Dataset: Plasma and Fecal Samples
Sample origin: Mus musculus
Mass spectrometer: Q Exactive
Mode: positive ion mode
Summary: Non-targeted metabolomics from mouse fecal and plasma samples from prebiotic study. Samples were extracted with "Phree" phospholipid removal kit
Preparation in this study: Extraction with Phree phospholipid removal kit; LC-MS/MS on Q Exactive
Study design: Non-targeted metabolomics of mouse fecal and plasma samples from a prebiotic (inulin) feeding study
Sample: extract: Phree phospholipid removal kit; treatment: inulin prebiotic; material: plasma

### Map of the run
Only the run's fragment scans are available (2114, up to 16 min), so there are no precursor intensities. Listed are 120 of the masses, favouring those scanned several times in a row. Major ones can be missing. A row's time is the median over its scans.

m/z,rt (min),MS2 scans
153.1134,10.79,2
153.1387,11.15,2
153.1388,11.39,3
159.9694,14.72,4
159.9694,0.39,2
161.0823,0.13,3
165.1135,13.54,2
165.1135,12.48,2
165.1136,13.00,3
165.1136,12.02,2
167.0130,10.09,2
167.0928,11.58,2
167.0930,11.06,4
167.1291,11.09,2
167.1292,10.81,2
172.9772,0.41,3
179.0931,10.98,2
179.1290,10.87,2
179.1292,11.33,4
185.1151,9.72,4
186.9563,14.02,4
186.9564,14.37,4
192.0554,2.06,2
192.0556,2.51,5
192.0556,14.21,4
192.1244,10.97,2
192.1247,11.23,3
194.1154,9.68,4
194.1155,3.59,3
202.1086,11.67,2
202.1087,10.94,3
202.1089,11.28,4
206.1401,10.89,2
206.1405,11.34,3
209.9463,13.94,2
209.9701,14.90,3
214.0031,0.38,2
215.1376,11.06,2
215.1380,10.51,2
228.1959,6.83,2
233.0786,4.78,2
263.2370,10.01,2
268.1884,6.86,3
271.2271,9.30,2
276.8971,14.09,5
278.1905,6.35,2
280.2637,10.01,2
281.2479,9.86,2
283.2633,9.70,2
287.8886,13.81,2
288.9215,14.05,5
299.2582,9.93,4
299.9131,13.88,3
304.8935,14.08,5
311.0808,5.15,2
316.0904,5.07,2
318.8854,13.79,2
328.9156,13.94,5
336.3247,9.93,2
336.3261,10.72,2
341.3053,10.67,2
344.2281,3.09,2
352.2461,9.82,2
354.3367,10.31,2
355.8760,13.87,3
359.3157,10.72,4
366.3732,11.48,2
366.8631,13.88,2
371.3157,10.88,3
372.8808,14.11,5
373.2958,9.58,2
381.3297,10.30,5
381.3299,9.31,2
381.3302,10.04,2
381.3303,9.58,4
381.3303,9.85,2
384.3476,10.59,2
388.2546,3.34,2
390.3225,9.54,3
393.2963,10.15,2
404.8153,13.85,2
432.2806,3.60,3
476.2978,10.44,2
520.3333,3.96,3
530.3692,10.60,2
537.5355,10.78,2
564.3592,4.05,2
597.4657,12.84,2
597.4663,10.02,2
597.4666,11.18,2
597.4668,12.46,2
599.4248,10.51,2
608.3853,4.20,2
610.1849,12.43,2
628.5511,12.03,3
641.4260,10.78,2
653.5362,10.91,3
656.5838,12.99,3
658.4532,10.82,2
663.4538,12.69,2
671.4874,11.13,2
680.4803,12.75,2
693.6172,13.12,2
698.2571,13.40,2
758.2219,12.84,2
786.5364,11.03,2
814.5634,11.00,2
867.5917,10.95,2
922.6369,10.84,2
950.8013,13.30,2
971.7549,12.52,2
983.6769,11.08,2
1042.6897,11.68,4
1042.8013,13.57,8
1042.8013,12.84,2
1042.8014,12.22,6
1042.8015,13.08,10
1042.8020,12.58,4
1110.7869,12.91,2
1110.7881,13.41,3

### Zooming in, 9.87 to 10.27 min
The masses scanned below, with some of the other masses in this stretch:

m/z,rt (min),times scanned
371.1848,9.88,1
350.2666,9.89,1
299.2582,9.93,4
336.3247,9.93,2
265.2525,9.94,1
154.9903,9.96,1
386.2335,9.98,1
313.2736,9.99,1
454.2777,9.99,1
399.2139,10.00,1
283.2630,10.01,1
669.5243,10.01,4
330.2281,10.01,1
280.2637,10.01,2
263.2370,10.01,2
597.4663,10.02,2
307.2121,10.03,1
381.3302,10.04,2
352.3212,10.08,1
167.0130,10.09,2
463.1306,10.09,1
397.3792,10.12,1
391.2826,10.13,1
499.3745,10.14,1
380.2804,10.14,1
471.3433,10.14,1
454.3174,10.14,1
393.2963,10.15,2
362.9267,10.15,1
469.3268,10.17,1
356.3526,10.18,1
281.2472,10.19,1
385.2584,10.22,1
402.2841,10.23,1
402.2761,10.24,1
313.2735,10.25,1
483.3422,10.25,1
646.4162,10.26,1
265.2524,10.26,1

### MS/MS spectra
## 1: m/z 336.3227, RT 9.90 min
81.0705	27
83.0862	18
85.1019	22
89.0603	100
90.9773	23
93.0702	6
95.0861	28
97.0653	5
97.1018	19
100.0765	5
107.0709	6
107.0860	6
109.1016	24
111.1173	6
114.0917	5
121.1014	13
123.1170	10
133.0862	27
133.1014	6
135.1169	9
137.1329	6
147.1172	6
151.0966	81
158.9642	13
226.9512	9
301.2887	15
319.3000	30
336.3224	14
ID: Not annotated.

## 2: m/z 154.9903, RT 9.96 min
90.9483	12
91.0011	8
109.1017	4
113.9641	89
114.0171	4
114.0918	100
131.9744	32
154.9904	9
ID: Probably not a sample metabolite as such: iron adduct ion, FeC4H7N2O+. (p = 0.96)

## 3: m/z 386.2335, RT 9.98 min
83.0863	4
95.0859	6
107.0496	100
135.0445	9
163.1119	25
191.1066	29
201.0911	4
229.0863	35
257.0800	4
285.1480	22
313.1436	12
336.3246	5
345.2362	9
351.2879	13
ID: C23H32NO4+; most likely C23H28O4 as [M+NH4]+. No structure assigned. (p = 0.90). Likely class: Benzene and substituted derivatives.
Ranked candidates for C23H28O4 [M+NH4]+: 0.12 CC(C)(C)c1cc(C=O)cc(Cc2cc(C=O)cc(C(C)(C)C)c2O)c1O; 0.03 CC(C)(C)c1cc(Cc2ccc(OC=O)c(C(C)(C)C)c2)ccc1OC=O (in silico); 0.85 something else
Peaks: m/z 313.1436 C19H21O4+ loss of C4H11N; m/z 229.0863 C14H13O3+; m/z 201.0911 C13H13O2+; m/z 191.1066 C12H15O2+; m/z 163.1119 C11H15O+; m/z 135.0445 C8H7O2+; m/z 107.0496 C7H7O+; m/z 95.0859 C7H11+; m/z 83.0863 C6H11+

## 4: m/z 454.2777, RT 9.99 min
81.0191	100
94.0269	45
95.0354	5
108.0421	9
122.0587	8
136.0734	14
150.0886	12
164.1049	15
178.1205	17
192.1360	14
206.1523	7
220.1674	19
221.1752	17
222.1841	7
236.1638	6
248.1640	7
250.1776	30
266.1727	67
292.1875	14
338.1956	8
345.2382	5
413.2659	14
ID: Best ion formula, uncertain: C22H41NNaO7+. (p = 0.59).
Peaks: m/z 338.1956 C16H29NNaO5+; m/z 266.1727 C13H25NNaO3+; m/z 250.1776 C13H25NNaO2+; m/z 222.1841 C12H25NNaO+; m/z 221.1752 C11H25O4+; m/z 220.1674 C12H23NNaO+; m/z 206.1523 C11H21NNaO+; m/z 192.1360 C10H19NNaO+; m/z 178.1205 C9H17NNaO+; m/z 164.1049 C8H15NNaO+; m/z 150.0886 C7H13NNaO+; m/z 136.0734 C6H11NNaO+; m/z 122.0587 C5H9NNaO+; m/z 108.0421 C4H7NNaO+; m/z 94.0269 C3H5NNaO+

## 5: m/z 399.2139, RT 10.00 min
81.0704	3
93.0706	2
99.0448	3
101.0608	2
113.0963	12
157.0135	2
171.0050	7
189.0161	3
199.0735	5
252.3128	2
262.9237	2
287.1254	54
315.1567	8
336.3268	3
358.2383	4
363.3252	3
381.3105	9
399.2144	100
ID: Best ion formula, uncertain: C22H32NaO5+. This ion alone may not settle the call. (p = 0.62).
Peaks: m/z 399.2144 precursor; m/z 315.1567 C17H24NaO4+ loss of C5H8O; m/z 287.1254 C15H20NaO4+; m/z 199.0735 C11H12NaO2+; m/z 189.0161 C8H6NaO4+; m/z 113.0963 C7H13O+; m/z 99.0448 C5H7O2+; m/z 81.0704 C6H9+

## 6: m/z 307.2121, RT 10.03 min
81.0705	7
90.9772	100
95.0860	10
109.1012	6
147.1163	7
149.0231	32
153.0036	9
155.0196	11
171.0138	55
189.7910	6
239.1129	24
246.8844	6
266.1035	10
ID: Unknown.

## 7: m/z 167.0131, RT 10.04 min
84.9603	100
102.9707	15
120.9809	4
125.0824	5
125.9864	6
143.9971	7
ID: Likely inorganic or metal-containing ion. (p = 0.80)

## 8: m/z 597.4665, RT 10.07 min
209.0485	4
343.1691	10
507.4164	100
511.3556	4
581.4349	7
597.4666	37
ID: Ranked ion formulas (unconfirmed): C34H65N2O4S+ 0.61. Under C34H65N2O4S+: peaks explained: 581.4349 C33H61N2O4S+, 507.4164 C30H55N2O4+, 343.1691 C16H27N2O4S+.

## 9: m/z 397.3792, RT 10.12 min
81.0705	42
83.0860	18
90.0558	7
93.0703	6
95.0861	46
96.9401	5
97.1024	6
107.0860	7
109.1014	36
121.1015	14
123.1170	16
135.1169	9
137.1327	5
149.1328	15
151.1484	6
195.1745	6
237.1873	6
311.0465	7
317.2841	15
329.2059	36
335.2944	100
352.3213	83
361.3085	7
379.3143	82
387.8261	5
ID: Best ion formula, uncertain: C24H49N2O2+. This ion alone may not settle the call. (p = 0.50).
Peaks: m/z 352.3213 C22H42NO2+ loss of C2H7N; m/z 195.1745 C13H23O+; m/z 151.1484 C11H19+; m/z 149.1328 C11H17+; m/z 137.1327 C10H17+; m/z 135.1169 C10H15+; m/z 123.1170 C9H15+; m/z 121.1015 C9H13+; m/z 109.1014 C8H13+; m/z 107.0860 C8H11+; m/z 97.1024 C7H13+; m/z 95.0861 C7H11+; m/z 93.0703 C7H9+; m/z 90.0558 C3H8NO2+; m/z 83.0860 C6H11+; m/z 81.0705 C6H9+

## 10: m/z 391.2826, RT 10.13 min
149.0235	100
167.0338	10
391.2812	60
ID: Best ion formula, uncertain: C22H40NaO4+. This scan alone may not settle the call.

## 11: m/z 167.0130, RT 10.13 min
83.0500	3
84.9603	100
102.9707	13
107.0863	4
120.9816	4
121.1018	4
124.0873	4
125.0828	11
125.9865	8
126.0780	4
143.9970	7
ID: Likely inorganic or metal-containing ion. (p = 0.80)

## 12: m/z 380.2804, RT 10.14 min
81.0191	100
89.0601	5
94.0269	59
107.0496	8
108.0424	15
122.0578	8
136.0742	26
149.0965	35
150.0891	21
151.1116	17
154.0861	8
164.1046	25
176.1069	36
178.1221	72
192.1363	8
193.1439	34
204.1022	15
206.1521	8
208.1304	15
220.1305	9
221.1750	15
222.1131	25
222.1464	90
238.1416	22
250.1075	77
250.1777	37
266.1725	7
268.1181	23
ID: No confident match or formula.

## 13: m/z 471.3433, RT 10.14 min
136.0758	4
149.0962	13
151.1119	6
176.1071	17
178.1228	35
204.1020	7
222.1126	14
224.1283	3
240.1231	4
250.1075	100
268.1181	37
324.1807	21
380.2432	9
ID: Best ion formula, uncertain: C25H47N2O6+. This ion alone may not settle the call. (p = 0.64).
Peaks: m/z 250.1075 C13H16NO4+; m/z 222.1126 C12H16NO3+; m/z 204.1020 C12H14NO2+; m/z 178.1228 C11H16NO+; m/z 176.1071 C11H14NO+; m/z 151.1119 C10H15O+; m/z 149.0962 C10H13O+; m/z 136.0758 C8H10NO+

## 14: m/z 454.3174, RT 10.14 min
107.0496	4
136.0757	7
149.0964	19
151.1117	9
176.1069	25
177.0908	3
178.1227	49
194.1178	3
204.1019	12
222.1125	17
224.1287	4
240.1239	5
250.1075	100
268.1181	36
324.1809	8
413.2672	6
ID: Ranked ion formulas (unconfirmed): C25H44NO6+ 0.13.

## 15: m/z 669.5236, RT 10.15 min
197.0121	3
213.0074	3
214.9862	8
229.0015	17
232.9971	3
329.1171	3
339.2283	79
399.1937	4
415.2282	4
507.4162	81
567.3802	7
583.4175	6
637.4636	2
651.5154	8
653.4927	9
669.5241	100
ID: Ranked ion formulas (unconfirmed): C38H73N2O5S+ 0.15. Neutral losses: H2O to 651.5154.

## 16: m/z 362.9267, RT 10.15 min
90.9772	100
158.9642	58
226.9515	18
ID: Likely salt cluster ion. (p = 0.80)

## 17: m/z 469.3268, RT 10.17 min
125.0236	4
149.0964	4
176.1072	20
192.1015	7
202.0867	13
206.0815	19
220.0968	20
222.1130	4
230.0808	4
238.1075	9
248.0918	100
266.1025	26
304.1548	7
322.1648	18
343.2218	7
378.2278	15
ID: C25H45N2O6+; most likely C25H41NO6 as [M+NH4]+. No structure assigned. (p = 0.81).
Peaks: m/z 248.0918 C13H14NO4+; m/z 238.1075 C12H16NO4+; m/z 222.1130 C12H16NO3+; m/z 220.0968 C12H14NO3+; m/z 206.0815 C11H12NO3+; m/z 202.0867 C12H12NO2+; m/z 192.1015 C11H14NO2+; m/z 176.1072 C11H14NO+; m/z 149.0964 C10H13O+

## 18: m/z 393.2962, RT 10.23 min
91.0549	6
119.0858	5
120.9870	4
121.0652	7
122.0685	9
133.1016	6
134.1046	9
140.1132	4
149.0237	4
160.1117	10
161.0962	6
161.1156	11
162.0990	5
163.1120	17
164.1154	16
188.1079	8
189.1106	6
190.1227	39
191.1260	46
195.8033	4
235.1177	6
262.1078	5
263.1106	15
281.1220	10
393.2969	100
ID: No confident match or formula.

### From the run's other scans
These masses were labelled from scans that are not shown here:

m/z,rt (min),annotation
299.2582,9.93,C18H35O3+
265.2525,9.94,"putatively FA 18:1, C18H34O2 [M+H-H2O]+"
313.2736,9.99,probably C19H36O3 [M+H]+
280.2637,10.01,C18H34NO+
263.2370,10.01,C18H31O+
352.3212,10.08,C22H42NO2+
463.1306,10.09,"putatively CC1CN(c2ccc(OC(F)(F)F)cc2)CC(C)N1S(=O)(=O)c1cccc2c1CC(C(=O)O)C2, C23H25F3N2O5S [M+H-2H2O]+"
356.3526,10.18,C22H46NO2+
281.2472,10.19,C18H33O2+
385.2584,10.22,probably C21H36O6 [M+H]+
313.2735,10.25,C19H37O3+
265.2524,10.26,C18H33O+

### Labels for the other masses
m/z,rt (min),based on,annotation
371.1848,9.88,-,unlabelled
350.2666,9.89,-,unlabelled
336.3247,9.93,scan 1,unlabelled
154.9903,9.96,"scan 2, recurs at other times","probably an iron adduct ion (perhaps background, or a peak's tail)"
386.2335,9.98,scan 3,probably C23H28O4 [M+NH4]+
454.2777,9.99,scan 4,tentatively C22H41NNaO7+
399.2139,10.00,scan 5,tentatively C22H32NaO5+
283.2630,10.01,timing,probably [M+H]+ of the molecule that gives 265.2525 (putatively FA 18:1)
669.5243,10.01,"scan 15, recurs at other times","unlabelled (perhaps background, or a peak's tail)"
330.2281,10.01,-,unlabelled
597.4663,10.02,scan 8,unlabelled
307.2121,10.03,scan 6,unlabelled
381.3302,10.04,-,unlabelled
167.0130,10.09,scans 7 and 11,probably an inorganic or metal-containing ion
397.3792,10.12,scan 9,tentatively C24H49N2O2+
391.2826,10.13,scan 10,tentatively C22H40NaO4+
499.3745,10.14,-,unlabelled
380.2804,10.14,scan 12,unlabelled
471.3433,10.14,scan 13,tentatively C25H47N2O6+
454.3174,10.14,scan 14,unlabelled
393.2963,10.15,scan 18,unlabelled
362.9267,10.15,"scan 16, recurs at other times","probably a salt cluster ion (perhaps background, or a peak's tail)"
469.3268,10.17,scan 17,probably C25H41NO6 [M+NH4]+
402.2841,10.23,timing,probably [M+NH4]+ of the molecule that gives 385.2584 (C21H36O6)
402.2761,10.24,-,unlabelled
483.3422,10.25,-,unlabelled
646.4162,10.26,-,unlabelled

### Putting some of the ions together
- At 9.94 min, 2 masses probably come from one molecule, putatively FA 18:1 (C18H34O2): 265.2525 [M+H-H2O]+ and 283.2630 [M+H]+.
- At 10.22 min, 2 masses probably come from one molecule, C21H36O6: 385.2584 [M+H]+ and 402.2841 [M+NH4]+.